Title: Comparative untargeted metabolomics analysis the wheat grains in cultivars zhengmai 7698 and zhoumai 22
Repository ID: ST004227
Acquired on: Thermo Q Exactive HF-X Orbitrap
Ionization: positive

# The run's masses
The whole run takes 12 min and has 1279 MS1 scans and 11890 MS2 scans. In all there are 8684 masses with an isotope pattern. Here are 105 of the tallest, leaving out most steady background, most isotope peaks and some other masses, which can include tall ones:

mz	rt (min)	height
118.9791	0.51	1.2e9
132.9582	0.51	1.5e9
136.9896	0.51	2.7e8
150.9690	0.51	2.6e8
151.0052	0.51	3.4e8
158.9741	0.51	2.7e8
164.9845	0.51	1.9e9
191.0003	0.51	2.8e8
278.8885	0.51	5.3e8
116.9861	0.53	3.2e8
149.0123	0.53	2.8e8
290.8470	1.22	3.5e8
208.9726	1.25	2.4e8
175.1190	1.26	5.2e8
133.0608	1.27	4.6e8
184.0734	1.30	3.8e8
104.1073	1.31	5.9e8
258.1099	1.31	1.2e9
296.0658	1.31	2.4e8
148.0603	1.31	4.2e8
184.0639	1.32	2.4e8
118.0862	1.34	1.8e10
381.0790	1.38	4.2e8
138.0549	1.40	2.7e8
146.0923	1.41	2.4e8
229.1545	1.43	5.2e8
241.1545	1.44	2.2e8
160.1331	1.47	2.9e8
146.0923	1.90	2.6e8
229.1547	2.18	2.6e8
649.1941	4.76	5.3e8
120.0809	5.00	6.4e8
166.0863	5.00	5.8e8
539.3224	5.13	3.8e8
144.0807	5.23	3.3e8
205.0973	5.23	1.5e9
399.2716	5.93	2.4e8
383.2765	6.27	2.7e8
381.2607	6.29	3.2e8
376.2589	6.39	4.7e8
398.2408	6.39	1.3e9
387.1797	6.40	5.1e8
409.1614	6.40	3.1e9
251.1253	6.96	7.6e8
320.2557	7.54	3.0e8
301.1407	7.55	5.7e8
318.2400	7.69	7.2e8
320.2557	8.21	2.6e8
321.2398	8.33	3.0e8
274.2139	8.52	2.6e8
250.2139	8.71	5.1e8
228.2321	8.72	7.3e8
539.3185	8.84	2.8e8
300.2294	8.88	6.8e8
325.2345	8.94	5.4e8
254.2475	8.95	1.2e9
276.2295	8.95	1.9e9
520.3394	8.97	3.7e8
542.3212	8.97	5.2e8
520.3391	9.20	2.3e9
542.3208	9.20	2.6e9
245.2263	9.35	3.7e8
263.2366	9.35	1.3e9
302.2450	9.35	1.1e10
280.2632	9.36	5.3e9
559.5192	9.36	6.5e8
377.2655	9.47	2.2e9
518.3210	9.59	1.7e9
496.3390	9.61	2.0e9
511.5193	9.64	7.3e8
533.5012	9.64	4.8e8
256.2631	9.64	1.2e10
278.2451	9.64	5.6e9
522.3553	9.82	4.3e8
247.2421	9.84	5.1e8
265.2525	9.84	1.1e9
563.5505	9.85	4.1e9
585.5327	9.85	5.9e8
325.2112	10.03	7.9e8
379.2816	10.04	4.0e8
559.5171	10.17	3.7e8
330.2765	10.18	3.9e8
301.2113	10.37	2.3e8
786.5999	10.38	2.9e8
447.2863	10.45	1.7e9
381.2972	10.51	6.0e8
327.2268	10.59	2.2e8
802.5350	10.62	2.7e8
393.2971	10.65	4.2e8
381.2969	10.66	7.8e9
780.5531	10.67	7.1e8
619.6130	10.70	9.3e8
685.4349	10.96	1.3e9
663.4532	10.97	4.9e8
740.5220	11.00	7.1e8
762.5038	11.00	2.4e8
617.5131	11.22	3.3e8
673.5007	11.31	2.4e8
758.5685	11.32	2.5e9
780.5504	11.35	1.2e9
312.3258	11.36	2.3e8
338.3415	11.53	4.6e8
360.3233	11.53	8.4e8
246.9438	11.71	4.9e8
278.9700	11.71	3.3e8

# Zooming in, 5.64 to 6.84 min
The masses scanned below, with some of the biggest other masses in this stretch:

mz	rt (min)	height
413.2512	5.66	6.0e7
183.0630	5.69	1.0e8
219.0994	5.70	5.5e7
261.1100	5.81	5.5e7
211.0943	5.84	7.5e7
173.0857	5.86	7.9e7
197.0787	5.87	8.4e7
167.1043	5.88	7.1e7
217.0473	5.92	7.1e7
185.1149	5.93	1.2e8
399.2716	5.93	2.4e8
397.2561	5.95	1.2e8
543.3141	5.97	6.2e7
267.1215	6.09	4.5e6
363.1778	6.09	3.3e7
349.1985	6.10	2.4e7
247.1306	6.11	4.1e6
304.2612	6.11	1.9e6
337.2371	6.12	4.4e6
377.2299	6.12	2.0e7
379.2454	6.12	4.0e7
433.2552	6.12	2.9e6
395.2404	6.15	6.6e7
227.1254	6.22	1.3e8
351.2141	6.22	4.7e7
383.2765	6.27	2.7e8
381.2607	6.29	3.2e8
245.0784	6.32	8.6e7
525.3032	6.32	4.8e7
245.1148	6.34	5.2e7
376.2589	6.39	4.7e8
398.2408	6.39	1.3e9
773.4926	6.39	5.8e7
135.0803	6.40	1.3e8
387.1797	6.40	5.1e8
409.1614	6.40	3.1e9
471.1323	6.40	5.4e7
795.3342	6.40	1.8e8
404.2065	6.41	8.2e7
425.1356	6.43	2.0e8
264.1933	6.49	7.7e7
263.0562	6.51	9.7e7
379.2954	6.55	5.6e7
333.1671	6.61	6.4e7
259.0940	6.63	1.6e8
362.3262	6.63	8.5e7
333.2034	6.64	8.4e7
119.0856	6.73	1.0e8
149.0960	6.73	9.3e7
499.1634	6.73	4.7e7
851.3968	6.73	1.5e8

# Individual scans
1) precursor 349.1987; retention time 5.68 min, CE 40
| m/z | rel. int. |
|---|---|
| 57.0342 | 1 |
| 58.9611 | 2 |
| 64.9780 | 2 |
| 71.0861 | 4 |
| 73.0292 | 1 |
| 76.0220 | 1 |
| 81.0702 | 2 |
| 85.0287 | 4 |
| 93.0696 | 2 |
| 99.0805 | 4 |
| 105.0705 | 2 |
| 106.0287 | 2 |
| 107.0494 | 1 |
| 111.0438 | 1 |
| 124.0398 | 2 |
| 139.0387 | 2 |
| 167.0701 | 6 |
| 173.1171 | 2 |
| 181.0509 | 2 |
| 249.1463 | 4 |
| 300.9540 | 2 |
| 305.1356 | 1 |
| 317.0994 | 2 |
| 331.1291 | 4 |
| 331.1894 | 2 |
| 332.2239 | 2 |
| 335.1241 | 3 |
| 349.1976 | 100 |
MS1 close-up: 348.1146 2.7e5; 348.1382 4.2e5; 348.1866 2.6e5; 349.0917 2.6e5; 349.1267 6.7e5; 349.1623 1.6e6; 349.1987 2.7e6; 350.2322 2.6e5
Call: Best ion formula, uncertain: C18H30NaO5+. This scan alone may not settle the call. (p = 0.69) The spectrum may be mixed.

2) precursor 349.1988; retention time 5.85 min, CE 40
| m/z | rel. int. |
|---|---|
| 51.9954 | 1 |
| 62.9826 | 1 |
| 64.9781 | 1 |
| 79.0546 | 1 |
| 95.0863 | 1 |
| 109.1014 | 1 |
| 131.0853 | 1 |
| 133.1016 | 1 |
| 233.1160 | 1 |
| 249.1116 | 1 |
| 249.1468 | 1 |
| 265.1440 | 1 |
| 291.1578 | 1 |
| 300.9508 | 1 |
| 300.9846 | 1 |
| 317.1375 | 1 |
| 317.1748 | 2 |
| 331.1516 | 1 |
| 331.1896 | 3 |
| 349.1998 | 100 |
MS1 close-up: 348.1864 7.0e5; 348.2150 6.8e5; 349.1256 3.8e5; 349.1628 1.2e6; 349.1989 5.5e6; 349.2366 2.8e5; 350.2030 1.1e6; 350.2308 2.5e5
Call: Neutral losses: H2O to 331.1896. Fragment formulas: 331.1896 C18H28NaO4+, 249.1468 C13H22NaO3+, 233.1160 C12H18NaO3+. Best ion formula, uncertain: C18H30NaO5+. (p = 0.70)

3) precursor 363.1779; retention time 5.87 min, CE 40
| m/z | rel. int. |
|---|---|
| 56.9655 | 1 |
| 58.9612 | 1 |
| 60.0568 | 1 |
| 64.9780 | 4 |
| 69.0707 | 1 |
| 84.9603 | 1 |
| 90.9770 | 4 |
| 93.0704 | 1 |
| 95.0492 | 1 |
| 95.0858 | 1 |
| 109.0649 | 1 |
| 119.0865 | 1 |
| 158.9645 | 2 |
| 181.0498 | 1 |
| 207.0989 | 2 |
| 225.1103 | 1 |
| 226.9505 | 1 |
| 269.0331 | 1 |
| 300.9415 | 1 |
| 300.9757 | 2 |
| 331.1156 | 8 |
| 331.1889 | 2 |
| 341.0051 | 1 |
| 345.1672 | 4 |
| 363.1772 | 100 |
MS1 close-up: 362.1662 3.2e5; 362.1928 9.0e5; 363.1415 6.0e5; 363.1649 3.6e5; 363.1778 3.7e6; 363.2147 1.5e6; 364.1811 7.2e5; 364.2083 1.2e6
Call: Neutral losses: H2O to 345.1672. Fragment formulas: 345.1672 C18H26NaO5+, 225.1103 C10H18NaO4+, 207.0989 C10H16NaO3+, 109.0649 C7H9O+, 95.0858 C7H11+, 69.0707 C5H9+. Best ion formula, uncertain: C18H28NaO6+.

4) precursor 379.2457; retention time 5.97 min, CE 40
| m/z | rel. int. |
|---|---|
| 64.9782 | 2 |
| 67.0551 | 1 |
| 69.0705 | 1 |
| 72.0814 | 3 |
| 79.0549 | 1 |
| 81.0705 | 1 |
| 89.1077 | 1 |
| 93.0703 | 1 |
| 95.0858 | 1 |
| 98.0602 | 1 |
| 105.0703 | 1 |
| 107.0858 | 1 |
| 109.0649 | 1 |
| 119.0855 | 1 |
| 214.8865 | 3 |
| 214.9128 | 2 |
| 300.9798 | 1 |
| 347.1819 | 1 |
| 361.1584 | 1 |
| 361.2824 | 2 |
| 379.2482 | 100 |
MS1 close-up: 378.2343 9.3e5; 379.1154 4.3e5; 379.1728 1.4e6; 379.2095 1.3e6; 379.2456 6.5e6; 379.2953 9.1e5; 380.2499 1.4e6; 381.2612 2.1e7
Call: Ion formula C20H36NaO5+; adduct and structure open. This ion alone may not settle the call.

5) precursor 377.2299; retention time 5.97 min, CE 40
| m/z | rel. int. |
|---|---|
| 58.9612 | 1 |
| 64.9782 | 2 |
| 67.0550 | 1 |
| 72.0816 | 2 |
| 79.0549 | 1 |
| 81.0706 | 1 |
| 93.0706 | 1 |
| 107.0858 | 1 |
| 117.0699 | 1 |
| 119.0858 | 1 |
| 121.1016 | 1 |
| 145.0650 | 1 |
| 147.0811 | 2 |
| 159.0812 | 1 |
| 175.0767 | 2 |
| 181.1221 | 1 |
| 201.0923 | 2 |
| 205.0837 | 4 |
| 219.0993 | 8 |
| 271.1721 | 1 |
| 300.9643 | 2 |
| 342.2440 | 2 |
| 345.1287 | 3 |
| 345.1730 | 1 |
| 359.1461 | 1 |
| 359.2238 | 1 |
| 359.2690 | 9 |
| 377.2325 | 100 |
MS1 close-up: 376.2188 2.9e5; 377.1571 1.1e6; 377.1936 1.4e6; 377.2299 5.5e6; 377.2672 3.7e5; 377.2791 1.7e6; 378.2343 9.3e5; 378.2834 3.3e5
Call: Assigned product ions: 219.0993 C11H16NaO3+, 205.0837 C10H14NaO3+, 201.0923 C13H13O2+. Likely formula C20H34O5 ([M+Na]+, ion C20H34NaO5+). (p = 0.93)

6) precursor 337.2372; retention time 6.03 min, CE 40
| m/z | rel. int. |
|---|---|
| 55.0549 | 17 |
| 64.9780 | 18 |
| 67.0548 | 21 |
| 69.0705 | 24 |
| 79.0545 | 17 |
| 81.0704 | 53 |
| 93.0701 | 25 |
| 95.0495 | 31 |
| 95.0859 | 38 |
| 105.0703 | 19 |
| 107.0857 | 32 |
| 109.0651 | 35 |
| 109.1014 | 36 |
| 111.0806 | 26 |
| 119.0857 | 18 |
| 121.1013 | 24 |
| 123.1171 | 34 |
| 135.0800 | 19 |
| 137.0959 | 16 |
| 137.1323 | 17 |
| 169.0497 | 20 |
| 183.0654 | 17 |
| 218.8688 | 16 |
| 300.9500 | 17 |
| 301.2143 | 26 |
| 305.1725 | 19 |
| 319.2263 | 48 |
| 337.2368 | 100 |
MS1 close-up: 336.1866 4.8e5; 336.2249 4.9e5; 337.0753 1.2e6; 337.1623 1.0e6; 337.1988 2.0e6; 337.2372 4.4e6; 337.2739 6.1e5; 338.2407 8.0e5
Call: Fragment formulas: 319.2263 C20H31O3+, 81.0704 C6H9+. Ion formula C20H33O4+; adduct and structure open. (p = 1.00)

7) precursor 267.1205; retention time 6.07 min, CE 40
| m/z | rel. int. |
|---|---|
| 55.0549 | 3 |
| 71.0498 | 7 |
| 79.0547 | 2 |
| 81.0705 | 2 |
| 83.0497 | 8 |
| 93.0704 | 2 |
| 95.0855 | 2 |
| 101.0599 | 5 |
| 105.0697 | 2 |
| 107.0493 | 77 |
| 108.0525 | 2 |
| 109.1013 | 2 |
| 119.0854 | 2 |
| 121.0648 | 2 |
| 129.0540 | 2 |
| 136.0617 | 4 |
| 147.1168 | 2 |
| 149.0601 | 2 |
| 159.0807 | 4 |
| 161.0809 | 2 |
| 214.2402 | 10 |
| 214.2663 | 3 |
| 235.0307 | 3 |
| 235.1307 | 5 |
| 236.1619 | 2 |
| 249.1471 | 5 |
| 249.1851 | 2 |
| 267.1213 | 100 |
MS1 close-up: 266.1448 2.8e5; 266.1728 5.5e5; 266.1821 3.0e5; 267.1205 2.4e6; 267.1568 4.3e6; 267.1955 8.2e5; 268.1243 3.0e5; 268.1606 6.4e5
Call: Likely formula C12H20O5 ([M+Na]+, ion C12H20NaO5+). This scan alone may not settle the call. (p = 0.75) The spectrum may be mixed.

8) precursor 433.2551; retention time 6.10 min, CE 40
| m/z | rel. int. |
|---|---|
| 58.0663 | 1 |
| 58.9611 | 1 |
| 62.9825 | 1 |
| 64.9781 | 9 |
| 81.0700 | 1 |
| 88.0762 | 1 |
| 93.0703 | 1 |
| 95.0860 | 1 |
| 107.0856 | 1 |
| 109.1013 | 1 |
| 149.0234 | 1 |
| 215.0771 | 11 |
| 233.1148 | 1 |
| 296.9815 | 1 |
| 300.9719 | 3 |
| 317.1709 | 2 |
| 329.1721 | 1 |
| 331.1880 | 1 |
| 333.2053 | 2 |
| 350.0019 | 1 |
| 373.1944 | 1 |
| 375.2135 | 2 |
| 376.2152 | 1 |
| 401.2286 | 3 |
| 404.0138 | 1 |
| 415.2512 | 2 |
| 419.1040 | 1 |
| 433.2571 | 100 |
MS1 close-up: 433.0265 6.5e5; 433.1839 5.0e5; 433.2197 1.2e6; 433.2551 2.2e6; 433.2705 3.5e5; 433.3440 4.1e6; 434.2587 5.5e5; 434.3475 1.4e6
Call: Fragment formulas: 375.2135 C20H32NaO5+, 333.2053 C18H30NaO4+, 331.1880 C18H28NaO4+, 233.1148 C12H18NaO3+, 107.0856 C8H11+, 93.0703 C7H9+. Best ion formula, uncertain: C23H38NaO6+. The spectrum may be mixed.

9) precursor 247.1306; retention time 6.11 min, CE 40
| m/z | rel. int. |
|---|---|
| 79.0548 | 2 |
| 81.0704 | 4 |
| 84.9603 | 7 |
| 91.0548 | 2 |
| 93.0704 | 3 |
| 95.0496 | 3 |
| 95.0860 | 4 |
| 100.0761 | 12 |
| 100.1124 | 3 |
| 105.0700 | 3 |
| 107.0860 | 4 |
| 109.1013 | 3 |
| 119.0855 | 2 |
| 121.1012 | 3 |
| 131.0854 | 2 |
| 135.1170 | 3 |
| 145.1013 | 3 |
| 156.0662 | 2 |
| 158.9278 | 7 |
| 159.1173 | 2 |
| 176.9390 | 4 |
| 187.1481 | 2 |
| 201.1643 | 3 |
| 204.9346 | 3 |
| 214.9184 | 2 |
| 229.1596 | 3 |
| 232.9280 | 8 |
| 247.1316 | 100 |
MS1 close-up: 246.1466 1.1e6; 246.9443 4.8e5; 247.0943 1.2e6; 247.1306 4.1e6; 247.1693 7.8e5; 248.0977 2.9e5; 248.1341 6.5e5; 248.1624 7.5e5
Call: Assigned ions: 107.0860 C8H11+, 105.0700 C8H9+, 95.0860 C7H11+, 81.0704 C6H9+. Likely formula C13H20O3 ([M+Na]+, ion C13H20NaO3+).

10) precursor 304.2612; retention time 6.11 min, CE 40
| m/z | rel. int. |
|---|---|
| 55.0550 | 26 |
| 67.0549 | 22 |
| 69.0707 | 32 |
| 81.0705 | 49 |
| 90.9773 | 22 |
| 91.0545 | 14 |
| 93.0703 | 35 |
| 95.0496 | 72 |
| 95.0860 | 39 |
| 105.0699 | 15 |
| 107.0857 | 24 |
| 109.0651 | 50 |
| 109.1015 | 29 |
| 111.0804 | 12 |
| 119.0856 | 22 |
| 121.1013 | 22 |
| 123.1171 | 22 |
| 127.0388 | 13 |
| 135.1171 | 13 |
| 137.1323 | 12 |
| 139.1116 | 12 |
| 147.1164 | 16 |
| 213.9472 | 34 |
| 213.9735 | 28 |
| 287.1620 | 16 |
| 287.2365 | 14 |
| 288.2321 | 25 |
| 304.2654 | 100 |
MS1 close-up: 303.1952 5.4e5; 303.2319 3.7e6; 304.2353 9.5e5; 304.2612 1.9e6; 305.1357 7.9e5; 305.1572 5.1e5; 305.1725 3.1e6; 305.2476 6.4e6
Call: Neutral losses: NH3 to 287.2365. Fragment formulas: 109.0651 C7H9O+, 95.0860 C7H11+, 95.0496 C6H7O+, 81.0705 C6H9+. Best ion formula, uncertain: C20H34NO+. (p = 0.74)

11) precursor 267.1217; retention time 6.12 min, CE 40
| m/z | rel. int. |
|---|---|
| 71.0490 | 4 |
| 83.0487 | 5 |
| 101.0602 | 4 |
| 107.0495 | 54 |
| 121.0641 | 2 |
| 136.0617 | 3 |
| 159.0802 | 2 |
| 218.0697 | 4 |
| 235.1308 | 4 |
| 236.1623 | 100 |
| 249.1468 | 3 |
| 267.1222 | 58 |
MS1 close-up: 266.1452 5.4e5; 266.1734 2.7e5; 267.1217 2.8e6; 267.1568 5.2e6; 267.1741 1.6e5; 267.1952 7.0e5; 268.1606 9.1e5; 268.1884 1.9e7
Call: Ion formula C14H19O5+; adduct and structure open. This scan alone may not settle the call. The spectrum may be mixed.

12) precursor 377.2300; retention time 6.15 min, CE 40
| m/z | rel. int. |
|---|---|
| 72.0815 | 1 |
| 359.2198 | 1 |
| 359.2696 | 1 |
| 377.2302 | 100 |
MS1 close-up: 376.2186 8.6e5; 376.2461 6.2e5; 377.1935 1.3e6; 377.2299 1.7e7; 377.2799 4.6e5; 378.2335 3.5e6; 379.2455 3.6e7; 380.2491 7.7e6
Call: Neutral losses: H2O to 359.2198. Best ion formula, uncertain: C20H34NaO5+.

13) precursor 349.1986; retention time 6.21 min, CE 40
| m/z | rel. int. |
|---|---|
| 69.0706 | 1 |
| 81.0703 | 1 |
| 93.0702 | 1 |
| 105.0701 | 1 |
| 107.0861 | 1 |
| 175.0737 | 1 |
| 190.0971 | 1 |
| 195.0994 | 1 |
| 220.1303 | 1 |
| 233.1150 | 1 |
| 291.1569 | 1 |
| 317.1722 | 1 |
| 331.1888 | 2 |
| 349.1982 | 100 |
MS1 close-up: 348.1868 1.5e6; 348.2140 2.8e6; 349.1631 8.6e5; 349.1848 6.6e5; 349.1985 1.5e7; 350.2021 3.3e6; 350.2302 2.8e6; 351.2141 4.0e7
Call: Neutral losses: H2O to 331.1888, CH4O to 317.1722. Fragment formulas: 331.1888 C18H28NaO4+, 291.1569 C15H24NaO4+, 233.1150 C12H18NaO3+. Best ion formula, uncertain: C18H30NaO5+. (p = 0.79)

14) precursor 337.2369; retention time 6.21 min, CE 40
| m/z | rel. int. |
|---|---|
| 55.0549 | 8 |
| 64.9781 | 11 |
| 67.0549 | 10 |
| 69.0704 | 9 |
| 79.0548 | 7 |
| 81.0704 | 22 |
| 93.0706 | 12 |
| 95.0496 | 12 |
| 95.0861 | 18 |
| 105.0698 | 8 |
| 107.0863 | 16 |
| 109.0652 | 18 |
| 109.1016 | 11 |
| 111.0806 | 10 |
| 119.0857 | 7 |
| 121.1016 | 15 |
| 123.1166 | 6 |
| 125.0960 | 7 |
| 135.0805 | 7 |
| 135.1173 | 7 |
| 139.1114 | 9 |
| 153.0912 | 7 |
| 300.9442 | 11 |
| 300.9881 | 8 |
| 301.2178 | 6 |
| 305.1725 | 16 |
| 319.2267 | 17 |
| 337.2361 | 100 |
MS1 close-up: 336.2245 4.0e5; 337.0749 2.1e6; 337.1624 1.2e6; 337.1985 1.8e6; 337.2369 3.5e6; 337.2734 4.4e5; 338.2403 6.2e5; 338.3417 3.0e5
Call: Neutral losses: H2O to 319.2267. Low-mass fragments fit 121.1016 C9H13+, 109.0652 C7H9O+, 107.0863 C8H11+, 95.0861 C7H11+, 81.0704 C6H9+. Formula candidates: C20H33O4+ 0.95. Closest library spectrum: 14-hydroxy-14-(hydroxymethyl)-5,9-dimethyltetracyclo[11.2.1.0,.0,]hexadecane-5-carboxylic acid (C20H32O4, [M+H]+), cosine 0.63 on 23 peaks; too weak to name it. The spectrum may be mixed.

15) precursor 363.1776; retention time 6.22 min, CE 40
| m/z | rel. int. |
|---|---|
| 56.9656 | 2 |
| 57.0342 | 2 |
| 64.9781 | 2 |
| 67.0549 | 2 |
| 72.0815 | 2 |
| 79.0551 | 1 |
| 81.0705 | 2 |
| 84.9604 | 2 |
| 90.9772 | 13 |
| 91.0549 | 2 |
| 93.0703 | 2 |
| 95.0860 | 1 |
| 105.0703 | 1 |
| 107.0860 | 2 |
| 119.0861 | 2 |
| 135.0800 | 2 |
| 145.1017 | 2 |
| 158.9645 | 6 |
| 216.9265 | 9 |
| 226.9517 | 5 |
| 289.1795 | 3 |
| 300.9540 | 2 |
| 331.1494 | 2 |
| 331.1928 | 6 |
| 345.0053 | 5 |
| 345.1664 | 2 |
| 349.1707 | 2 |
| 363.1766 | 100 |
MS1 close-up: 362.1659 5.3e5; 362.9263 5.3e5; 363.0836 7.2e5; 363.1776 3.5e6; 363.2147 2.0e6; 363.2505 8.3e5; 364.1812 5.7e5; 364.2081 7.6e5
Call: Low-mass fragments fit 145.1017 C11H13+, 119.0861 C9H11+, 93.0703 C7H9+, 72.0815 C4H10N+, 57.0342 C3H5O+. No confident formula. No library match. The spectrum may be mixed.

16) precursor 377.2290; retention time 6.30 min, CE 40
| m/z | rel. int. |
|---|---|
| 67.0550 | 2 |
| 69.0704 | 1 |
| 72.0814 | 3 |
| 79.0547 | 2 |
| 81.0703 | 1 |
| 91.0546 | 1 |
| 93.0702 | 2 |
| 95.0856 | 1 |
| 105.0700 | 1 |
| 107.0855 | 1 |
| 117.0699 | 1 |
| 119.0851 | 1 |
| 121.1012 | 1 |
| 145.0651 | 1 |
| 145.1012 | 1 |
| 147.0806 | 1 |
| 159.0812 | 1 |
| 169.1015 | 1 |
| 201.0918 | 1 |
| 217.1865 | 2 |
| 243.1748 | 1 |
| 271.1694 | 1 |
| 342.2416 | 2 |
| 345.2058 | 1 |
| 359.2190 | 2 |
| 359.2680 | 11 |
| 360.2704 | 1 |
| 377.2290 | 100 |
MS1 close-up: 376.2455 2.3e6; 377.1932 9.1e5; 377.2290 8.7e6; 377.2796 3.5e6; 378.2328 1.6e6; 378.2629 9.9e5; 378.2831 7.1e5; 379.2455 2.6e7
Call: Neutral losses: H2O to 359.2190. Best ion formula, uncertain: C20H34NaO5+.

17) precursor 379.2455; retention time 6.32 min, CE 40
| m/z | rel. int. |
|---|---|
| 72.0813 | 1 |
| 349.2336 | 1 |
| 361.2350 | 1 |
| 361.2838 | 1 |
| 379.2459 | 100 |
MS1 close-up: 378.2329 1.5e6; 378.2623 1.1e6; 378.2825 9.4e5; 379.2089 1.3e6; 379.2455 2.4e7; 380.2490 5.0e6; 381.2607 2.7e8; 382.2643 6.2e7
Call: Neutral losses: H2O to 361.2350. Ion formula C20H36NaO5+; adduct and structure open. This scan alone may not settle the call.

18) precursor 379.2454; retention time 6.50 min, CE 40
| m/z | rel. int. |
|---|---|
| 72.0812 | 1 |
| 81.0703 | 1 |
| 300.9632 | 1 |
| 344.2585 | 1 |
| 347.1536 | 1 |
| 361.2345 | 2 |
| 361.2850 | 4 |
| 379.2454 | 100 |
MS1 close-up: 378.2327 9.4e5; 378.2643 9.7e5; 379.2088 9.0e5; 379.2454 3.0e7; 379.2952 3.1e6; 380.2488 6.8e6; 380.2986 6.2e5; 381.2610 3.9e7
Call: Ion formula C20H36NaO5+; adduct and structure open. This scan alone may not settle the call.

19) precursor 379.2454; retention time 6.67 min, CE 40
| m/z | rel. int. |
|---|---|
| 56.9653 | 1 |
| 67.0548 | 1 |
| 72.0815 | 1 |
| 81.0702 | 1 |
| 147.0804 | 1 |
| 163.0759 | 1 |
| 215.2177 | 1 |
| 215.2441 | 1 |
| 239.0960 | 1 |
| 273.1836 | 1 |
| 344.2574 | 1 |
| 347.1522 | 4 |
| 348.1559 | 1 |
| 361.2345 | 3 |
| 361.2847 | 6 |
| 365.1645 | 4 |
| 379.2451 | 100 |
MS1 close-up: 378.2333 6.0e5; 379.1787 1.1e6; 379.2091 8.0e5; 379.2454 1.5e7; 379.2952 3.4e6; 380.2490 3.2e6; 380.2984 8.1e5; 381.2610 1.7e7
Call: Best ion formula, uncertain: C20H36NaO5+. This scan alone may not settle the call.

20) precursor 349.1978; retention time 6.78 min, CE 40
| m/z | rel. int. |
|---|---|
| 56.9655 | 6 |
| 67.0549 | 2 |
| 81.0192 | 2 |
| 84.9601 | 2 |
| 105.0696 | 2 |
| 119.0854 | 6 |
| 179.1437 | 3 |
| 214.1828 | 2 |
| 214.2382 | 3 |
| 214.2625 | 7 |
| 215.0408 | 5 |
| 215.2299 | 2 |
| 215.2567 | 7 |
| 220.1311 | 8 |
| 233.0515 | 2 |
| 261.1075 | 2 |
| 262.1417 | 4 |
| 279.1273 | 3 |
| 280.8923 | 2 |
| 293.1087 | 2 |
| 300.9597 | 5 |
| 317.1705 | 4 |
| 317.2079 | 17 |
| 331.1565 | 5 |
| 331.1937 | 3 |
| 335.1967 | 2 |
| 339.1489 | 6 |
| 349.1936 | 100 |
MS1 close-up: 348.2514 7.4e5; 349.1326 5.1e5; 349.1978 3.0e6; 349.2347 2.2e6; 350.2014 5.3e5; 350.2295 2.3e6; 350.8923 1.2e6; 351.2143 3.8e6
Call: Low-mass fragments fit 119.0854 C9H11+, 105.0696 C8H9+, 67.0549 C5H7+. No confident formula. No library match.

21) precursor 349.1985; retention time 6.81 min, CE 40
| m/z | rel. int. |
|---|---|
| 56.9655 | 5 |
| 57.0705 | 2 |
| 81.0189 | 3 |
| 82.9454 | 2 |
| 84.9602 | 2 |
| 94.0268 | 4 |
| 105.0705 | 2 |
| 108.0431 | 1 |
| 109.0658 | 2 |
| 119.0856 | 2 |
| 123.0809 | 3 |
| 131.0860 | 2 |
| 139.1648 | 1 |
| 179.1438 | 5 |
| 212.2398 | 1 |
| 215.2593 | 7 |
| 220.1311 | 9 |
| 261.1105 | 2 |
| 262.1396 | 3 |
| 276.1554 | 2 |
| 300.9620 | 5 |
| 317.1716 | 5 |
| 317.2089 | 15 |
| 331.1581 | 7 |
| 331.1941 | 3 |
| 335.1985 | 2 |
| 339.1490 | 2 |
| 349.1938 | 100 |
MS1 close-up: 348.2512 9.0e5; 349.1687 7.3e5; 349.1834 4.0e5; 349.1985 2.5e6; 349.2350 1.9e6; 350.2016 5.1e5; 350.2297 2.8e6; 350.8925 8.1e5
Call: Low-mass fragments fit 123.0809 C8H11O+, 119.0856 C9H11+, 109.0658 C7H9O+, 105.0705 C8H9+, 57.0705 C4H9+. No confident formula. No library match. The spectrum may be mixed.

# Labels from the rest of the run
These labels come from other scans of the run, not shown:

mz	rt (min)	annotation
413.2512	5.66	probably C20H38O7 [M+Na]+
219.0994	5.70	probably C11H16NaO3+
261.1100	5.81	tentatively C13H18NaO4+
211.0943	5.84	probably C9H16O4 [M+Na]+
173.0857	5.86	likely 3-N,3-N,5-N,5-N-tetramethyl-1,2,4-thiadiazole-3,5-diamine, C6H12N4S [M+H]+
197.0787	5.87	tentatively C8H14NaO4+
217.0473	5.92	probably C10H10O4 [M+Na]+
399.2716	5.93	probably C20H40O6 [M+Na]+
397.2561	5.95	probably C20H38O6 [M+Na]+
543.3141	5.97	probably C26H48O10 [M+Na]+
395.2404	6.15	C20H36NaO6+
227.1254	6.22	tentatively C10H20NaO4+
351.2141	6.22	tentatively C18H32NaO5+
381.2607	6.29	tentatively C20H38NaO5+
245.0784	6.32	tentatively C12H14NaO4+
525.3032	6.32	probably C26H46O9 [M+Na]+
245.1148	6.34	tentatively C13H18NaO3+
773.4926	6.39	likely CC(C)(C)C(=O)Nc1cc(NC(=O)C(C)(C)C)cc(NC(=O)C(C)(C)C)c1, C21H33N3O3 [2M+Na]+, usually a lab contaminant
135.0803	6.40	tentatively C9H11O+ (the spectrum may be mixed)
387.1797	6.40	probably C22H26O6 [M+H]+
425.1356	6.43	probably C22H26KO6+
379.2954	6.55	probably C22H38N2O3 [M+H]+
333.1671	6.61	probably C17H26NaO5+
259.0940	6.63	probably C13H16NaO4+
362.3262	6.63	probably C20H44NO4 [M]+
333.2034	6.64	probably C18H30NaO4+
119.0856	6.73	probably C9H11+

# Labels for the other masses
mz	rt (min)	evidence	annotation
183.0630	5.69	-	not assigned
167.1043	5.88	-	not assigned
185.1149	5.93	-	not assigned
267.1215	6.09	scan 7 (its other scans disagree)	probably C12H20O5 [M+Na]+ (the spectrum may be mixed)
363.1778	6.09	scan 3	tentatively C18H28NaO6+
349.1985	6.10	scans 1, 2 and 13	tentatively C18H30NaO5+ (the spectrum may be mixed)
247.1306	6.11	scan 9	probably C13H20O3 [M+Na]+
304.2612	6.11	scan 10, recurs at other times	tentatively C20H34NO+ (perhaps background, or a peak's tail)
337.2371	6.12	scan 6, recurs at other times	C20H33O4+ (perhaps background, or a peak's tail)
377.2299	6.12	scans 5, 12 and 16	probably C20H34O5 [M+Na]+
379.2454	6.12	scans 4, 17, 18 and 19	probably C20H36NaO5+
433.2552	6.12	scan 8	tentatively C23H38NaO6+ (the spectrum may be mixed)
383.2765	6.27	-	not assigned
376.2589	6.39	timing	probably [M+H]+ of the molecule that gives 773.4926 (C21H33N3O3), usually a lab contaminant
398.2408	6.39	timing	probably [M+Na]+ of the molecule that gives 773.4926 (C21H33N3O3), usually a lab contaminant
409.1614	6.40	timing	probably [M+Na]+ of the molecule that gives 387.1797 (C22H26O6)
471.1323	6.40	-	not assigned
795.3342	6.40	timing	probably [2M+Na]+ of the molecule that gives 387.1797 (C22H26O6)
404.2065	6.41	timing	probably [M+NH4]+ of the molecule that gives 387.1797 (C22H26O6)
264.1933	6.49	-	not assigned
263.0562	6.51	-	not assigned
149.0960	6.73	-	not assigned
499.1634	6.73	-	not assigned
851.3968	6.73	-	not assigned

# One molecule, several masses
- At 6.39 min, 3 masses probably come from one molecule, likely CC(C)(C)C(=O)Nc1cc(NC(=O)C(C)(C)C)cc(NC(=O)C(C)(C)C)c1 (C21H33N3O3), usually a lab contaminant: 773.4926 [2M+Na]+, 376.2589 [M+H]+ and 398.2408 [M+Na]+.
- At 6.40 min, 4 masses probably come from one molecule, C22H26O6: 387.1797 [M+H]+, 409.1614 [M+Na]+, 404.2065 [M+NH4]+ and 795.3342 [2M+Na]+.